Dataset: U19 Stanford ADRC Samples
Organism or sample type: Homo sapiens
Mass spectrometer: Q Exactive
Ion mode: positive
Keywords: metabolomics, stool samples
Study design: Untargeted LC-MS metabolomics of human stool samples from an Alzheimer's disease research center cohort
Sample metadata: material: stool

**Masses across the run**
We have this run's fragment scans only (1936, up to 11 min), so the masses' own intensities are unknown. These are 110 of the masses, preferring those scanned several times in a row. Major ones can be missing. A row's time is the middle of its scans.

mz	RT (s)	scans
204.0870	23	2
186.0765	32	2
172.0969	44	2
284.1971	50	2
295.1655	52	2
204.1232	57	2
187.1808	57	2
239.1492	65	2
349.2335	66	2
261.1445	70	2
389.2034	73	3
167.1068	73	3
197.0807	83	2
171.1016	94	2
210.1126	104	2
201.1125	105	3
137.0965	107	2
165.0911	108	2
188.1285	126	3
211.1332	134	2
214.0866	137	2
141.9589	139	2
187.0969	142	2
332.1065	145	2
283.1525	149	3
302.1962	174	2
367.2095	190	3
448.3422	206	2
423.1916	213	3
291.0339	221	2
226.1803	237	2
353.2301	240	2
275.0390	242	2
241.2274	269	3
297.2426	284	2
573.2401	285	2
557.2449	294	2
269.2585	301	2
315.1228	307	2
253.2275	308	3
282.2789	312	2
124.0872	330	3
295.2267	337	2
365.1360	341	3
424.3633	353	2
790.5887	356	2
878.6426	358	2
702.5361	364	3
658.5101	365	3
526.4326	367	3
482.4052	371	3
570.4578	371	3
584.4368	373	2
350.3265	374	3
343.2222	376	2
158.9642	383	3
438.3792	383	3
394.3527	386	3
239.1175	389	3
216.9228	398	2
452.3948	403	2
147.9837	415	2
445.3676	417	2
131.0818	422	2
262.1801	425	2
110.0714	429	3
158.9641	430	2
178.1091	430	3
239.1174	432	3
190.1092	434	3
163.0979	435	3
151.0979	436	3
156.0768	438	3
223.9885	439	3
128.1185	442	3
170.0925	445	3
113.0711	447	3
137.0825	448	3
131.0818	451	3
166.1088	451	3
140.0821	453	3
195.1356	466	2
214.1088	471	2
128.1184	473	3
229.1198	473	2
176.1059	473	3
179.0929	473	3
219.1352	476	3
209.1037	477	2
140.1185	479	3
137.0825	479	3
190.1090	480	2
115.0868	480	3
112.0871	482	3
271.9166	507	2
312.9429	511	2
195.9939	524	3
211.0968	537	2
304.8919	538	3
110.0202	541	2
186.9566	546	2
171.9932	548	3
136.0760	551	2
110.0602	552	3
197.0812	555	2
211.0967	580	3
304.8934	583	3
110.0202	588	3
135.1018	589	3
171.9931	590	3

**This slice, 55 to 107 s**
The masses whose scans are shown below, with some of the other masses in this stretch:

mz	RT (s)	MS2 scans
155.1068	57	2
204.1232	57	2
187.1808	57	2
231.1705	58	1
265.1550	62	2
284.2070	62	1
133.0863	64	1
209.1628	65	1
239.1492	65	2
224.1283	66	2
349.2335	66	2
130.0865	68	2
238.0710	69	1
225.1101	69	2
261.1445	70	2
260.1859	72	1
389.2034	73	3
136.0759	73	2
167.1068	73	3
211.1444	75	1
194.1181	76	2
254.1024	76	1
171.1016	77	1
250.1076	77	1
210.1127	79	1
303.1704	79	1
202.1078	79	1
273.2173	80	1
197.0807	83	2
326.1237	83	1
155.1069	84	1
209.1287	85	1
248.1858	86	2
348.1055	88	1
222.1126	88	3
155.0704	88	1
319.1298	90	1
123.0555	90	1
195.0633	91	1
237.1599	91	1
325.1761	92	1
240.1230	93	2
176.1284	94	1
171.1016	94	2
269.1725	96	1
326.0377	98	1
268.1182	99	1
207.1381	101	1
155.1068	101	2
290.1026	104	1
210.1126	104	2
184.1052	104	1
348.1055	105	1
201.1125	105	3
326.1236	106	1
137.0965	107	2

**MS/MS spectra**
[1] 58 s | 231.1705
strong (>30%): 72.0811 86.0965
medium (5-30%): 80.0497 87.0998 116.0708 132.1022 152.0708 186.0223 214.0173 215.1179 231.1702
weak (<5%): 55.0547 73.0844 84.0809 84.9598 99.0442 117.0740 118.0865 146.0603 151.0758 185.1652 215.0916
C11H22N2O3, [M+H]+: ValylIsoleucine or an isomer (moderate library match). CCC(C)C(NC(=O)C(N)C(C)C)C(=O)O The isomer Leucylvaline (CC(C)CC(N)C(=O)NC(C(=O)O)C(C)C) fits about as well. Class: Carboxylic acids and derivatives.
Fragment ions: 231.1702 C11H23N2O3+ precursor; 185.1652 C10H21N2O+; 132.1022 C6H14NO2+; 116.0708 C5H10NO2+; 86.0965 C5H12N+; 84.0809 C5H10N+; 72.0811 C4H10N+; 55.0547 C4H7+

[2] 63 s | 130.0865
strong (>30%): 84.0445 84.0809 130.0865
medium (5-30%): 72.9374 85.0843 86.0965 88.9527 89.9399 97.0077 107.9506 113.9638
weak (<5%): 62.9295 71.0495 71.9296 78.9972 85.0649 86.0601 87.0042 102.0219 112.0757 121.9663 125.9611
The ion is C6H12NO2+.
Fragment ions: 130.0865 C6H12NO2+ precursor; 86.0965 C5H12N+; 84.0809 C5H10N+; 84.0445 C4H6NO+

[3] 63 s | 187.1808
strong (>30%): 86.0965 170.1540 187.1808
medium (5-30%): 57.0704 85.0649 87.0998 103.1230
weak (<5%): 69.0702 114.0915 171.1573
Likely formula C10H22N2O ([M+H]+, ion C10H23N2O+).
Candidates for C10H22N2O [M+H]+, with the chance of each: 0.06 C5:0 Cadaverine, CCCCC(=O)NCCCCCN (in silico); 0.05 N-(5-aminopentyl)-3-methylbutanamide, CC(C)CC(=O)NCCCCCN (in silico); 0.89 none of these
Fragment ions: 187.1808 C10H23N2O+ precursor; 170.1540 C10H20NO+; 114.0915 C6H12NO+; 103.1230 C5H15N2+; 86.0965 C5H12N+; 85.0649 C5H9O+; 57.0704 C4H9+

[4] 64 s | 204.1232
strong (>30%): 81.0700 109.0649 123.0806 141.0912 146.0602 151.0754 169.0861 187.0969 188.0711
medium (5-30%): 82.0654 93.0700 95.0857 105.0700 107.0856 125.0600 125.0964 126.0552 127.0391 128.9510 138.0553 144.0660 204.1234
The ion is C9H18NO4+.
Fragment ions: 204.1234 C9H18NO4+ precursor; 187.0969 C9H15O4+; 169.0861 C9H13O3+; 151.0754 C9H11O2+; 141.0912 C8H13O2+; 127.0391 C6H7O3+; 125.0964 C8H13O+; 125.0600 C7H9O2+; 123.0806 C8H11O+; 109.0649 C7H9O+; 107.0856 C8H11+; 105.0700 C8H9+; 95.0857 C7H11+; 93.0700 C7H9+; 81.0700 C6H9+

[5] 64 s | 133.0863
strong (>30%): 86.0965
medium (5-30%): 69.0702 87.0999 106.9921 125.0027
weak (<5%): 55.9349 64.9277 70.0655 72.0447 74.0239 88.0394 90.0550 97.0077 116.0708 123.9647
By mass alone: 69.0702 C5H9+.

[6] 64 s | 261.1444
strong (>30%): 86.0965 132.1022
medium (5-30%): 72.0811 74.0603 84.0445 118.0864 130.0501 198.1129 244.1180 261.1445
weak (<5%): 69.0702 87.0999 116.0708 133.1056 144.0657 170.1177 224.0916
[M+H]+ of gamma-Glutamylleucine (C11H20N2O5); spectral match. CC(C)CC(NC(=O)CCC(N)C(=O)O)C(=O)O A positional isomer or stereoisomer could give the same spectrum. Compound class: Organic acids and derivatives / Carboxylic acids and derivatives.
Fragment ions: 261.1445 C11H21N2O5+ precursor; 244.1180 C11H18NO5+; 198.1129 C10H16NO3+; 170.1177 C9H16NO2+; 132.1022 C6H14NO2+; 130.0501 C5H8NO3+; 86.0965 C5H12N+; 84.0445 C4H6NO+

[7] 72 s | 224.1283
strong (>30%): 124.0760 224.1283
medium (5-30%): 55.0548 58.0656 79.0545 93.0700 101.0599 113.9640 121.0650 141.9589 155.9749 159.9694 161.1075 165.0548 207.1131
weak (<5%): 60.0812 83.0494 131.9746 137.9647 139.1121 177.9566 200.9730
The ion is C12H18NO3+.
Fragment ions: 224.1283 C12H18NO3+ precursor; 165.0548 C9H9O3+; 139.1121 C9H15O+; 124.0760 C7H10NO+; 121.0650 C8H9O+; 101.0599 C5H9O2+; 93.0700 C7H9+; 83.0494 C5H7O+; 79.0545 C6H7+; 60.0812 C3H10N+; 58.0656 C3H8N+; 55.0548 C4H7+

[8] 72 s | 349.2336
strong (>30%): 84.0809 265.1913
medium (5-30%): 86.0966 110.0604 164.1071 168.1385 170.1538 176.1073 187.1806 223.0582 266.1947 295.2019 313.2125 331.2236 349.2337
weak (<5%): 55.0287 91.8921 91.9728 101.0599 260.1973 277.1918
Likely formula C16H32N2O6 ([M+H]+, ion C16H33N2O6+). Class: Organooxygen compounds.
Fragment ions: 349.2337 C16H33N2O6+ precursor; 331.2236 C16H31N2O5+; 313.2125 C16H29N2O4+; 295.2019 C16H27N2O3+; 277.1918 C16H25N2O2+; 265.1913 C15H25N2O2+; 187.1806 C10H23N2O+; 176.1073 C11H14NO+; 170.1538 C10H20NO+; 168.1385 C10H18NO+; 164.1071 C10H14NO+; 110.0604 C6H8NO+; 86.0966 C5H12N+; 84.0809 C5H10N+

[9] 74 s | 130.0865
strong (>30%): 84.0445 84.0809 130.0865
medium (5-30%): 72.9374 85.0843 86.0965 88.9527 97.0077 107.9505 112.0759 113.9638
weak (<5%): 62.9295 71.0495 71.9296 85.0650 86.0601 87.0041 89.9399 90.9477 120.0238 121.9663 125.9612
The ion is C6H12NO2+.
Fragment ions: 130.0865 C6H12NO2+ precursor; 112.0759 C6H10NO+; 86.0965 C5H12N+; 84.0809 C5H10N+; 84.0445 C4H6NO+

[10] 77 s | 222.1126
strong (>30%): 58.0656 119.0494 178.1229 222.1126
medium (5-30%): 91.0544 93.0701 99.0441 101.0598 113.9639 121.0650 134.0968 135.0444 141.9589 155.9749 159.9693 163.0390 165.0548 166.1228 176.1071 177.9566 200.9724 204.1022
The ion is C12H16NO3+.
Fragment ions: 222.1126 C12H16NO3+ precursor; 204.1022 C12H14NO2+; 178.1229 C11H16NO+; 176.1071 C11H14NO+; 166.1228 C10H16NO+; 165.0548 C9H9O3+; 163.0390 C9H7O3+; 135.0444 C8H7O2+; 134.0968 C9H12N+; 121.0650 C8H9O+; 119.0494 C8H7O+; 101.0598 C5H9O2+; 99.0441 C5H7O2+; 93.0701 C7H9+; 91.0544 C7H7+; 58.0656 C3H8N+

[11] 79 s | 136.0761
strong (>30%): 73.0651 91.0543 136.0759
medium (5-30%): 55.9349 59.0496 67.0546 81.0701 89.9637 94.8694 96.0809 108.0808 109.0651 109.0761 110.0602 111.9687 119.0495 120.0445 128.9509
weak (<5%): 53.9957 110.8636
The ion is C8H10NO+.
Fragment ions: 136.0759 C8H10NO+ precursor; 120.0445 C7H6NO+; 119.0495 C8H7O+; 110.0602 C6H8NO+; 109.0651 C7H9O+; 108.0808 C7H10N+; 91.0543 C7H7+; 81.0701 C6H9+; 67.0546 C5H7+; 59.0496 C3H7O+

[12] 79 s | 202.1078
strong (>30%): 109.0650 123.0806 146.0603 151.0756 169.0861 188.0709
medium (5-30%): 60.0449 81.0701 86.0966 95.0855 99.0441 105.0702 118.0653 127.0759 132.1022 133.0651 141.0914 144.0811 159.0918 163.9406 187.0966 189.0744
The ion is C9H16NO4+. This scan alone may not settle the call.

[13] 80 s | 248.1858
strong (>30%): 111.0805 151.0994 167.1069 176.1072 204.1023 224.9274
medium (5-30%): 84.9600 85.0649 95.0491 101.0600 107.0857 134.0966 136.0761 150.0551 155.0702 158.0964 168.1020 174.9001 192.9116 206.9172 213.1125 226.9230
The ion is C12H26NO4+.
Fragment ions: 168.1020 C9H14NO2+; 167.1069 C10H15O2+; 151.0994 C9H13NO+•; 111.0805 C7H11O+; 107.0857 C8H11+; 101.0600 C5H9O2+; 95.0491 C6H7O+; 85.0649 C5H9O+

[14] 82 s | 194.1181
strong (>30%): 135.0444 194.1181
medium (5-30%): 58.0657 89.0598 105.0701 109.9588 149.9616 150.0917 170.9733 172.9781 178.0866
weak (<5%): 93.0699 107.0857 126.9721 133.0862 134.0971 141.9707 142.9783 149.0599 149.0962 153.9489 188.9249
The ion is C11H16NO2+.
Fragment ions: 194.1181 C11H16NO2+ precursor; 178.0866 C10H12NO2+; 150.0917 C9H12NO+; 149.0962 C10H13O+; 149.0599 C9H9O2+; 135.0444 C8H7O2+; 134.0971 C9H12N+; 107.0857 C8H11+; 105.0701 C8H9+; 93.0699 C7H9+; 58.0657 C3H8N+

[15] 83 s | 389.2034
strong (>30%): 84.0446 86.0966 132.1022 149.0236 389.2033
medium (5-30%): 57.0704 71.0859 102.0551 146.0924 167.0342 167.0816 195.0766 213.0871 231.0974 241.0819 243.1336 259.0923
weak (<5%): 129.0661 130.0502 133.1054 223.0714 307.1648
Likely formula C16H28N4O7 ([M+H]+, ion C16H29N4O7+).
Fragment ions: 389.2033 C16H29N4O7+ precursor; 259.0923 C10H15N2O6+; 243.1336 C11H19N2O4+; 241.0819 C10H13N2O5+; 231.0974 C9H15N2O5+; 213.0871 C9H13N2O4+; 195.0766 C9H11N2O3+; 167.0816 C8H11N2O2+; 167.0342 C8H7O4+; 149.0236 C8H5O3+; 146.0924 C5H12N3O2+; 132.1022 C6H14NO2+; 130.0502 C5H8NO3+; 129.0661 C5H9N2O2+; 102.0551 C4H8NO2+; 86.0966 C5H12N+; 84.0446 C4H6NO+; 71.0859 C5H11+; 57.0704 C4H9+

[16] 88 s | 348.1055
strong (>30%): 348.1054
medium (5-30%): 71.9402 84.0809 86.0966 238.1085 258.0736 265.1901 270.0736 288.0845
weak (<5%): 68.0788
The ion is C15H19NNaO7+. Another ion of the same compound would help confirm this.
Fragment ions: 348.1054 C15H19NNaO7+ precursor; 288.0845 C13H15NNaO5+; 270.0736 C13H13NNaO4+; 258.0736 C12H13NNaO4+; 238.1085 C12H16NO4+; 86.0966 C5H12N+; 84.0809 C5H10N+

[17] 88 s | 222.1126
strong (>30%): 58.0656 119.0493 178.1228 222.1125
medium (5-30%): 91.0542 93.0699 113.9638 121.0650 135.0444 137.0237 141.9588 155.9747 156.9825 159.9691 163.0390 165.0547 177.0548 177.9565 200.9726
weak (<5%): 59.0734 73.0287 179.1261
The ion is C12H16NO3+.
Fragment ions: 222.1125 C12H16NO3+ precursor; 178.1228 C11H16NO+; 177.0548 C10H9O3+; 165.0547 C9H9O3+; 163.0390 C9H7O3+; 137.0237 C7H5O3+; 135.0444 C8H7O2+; 121.0650 C8H9O+; 119.0493 C8H7O+; 93.0699 C7H9+; 91.0542 C7H7+; 73.0287 C3H5O2+; 58.0656 C3H8N+

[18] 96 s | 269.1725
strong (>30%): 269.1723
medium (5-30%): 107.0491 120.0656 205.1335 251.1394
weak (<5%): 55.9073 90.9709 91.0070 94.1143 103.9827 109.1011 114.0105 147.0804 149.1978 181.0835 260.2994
By mass alone: 120.0656 C4H10NO3+.

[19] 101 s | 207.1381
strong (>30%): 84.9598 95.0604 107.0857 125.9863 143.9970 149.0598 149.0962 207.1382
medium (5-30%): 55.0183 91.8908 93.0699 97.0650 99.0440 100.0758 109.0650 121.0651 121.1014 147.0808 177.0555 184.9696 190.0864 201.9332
Best ion formula, uncertain: C13H19O2+.

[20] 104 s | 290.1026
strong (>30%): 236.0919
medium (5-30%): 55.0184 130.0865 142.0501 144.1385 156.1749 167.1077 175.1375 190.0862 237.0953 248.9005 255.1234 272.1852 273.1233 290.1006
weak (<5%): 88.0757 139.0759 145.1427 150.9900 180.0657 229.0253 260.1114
Best ion formula, uncertain: C15H16NO5+. This scan alone may not settle the call.
Fragment ions: 290.1006 C15H16NO5+ precursor; 236.0919 C12H14NO4+; 190.0862 C11H12NO2+; 180.0657 C9H10NO3+; 142.0501 C6H8NO3+; 139.0759 C8H11O2+; 88.0757 C4H10NO+; 55.0184 C3H3O+

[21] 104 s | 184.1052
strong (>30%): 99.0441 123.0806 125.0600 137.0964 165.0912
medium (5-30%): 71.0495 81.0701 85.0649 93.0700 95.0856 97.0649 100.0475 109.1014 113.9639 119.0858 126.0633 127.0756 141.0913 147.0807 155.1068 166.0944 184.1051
Likely formula C10H14O3 ([M+H]+, ion C10H15O3+). What was isolated is the M+1 isotope of that ion.

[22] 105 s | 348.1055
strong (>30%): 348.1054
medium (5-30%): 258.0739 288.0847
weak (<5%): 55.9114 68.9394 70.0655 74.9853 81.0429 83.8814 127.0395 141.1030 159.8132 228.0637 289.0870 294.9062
Best ion formula, uncertain: C15H19NNaO7+.
Fragment ions: 348.1054 C15H19NNaO7+ precursor; 288.0847 C13H15NNaO5+; 258.0739 C12H13NNaO4+; 228.0637 C11H11NNaO3+; 127.0395 C6H7O3+; 70.0655 C4H8N+

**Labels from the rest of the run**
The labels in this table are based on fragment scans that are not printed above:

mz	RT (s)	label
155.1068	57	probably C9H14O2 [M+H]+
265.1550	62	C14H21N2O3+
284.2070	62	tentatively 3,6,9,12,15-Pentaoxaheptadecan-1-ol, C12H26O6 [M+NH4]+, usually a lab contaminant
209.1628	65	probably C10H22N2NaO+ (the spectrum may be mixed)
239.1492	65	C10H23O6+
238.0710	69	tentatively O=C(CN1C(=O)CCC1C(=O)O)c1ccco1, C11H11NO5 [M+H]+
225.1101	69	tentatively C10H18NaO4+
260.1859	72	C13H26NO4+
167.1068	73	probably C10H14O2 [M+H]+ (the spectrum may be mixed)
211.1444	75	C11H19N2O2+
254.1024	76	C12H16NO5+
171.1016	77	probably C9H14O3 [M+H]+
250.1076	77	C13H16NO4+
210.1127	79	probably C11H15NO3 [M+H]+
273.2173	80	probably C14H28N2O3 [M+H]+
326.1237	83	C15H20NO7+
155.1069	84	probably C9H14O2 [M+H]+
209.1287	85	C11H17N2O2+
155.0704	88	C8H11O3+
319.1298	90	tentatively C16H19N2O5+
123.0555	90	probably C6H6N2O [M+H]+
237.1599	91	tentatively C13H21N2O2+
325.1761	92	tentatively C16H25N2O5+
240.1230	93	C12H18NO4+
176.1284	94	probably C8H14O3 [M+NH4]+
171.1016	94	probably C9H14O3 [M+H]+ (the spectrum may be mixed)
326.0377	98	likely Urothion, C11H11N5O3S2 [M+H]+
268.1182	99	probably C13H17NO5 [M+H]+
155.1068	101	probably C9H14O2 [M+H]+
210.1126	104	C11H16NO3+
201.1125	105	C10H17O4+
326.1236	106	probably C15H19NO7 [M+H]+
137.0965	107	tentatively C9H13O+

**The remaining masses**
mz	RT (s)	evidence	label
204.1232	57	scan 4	C9H18NO4+
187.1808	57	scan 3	probably C10H22N2O [M+H]+
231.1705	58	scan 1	tentatively ValylIsoleucine or an isomer, C11H22N2O3 [M+H]+
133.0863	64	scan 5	not assigned
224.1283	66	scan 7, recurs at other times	C12H18NO3+ (perhaps background, or a peak's tail)
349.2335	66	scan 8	probably C16H32N2O6 [M+H]+
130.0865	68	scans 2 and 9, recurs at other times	C6H12NO2+ (perhaps background, or a peak's tail)
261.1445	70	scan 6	putatively gamma-Glutamylleucine or an isomer, C11H20N2O5 [M+H]+
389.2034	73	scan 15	probably C16H28N4O7 [M+H]+
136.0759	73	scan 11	C8H10NO+
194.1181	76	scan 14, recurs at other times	C11H16NO2+ (perhaps background, or a peak's tail)
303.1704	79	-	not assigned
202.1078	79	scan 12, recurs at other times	probably C9H16NO4+ (perhaps background, or a peak's tail)
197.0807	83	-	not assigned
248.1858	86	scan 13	C12H26NO4+
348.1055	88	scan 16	probably C15H19NNaO7+
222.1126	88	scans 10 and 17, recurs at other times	C12H16NO3+ (perhaps background, or a peak's tail)
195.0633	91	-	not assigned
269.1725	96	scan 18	not assigned
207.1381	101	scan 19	tentatively C13H19O2+
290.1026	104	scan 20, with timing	probably [M+H-2H2O]+ of the molecule that gives 326.1236 (C15H19NO7)
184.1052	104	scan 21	perhaps an isotope peak of C10H15O3+
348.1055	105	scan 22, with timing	probably [M+Na]+ of the molecule that gives 326.1236 (C15H19NO7)

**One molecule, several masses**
- At 106 s, 3 masses probably come from one molecule, C15H19NO7: 326.1236 [M+H]+, 348.1055 [M+Na]+ and 290.1026 [M+H-2H2O]+.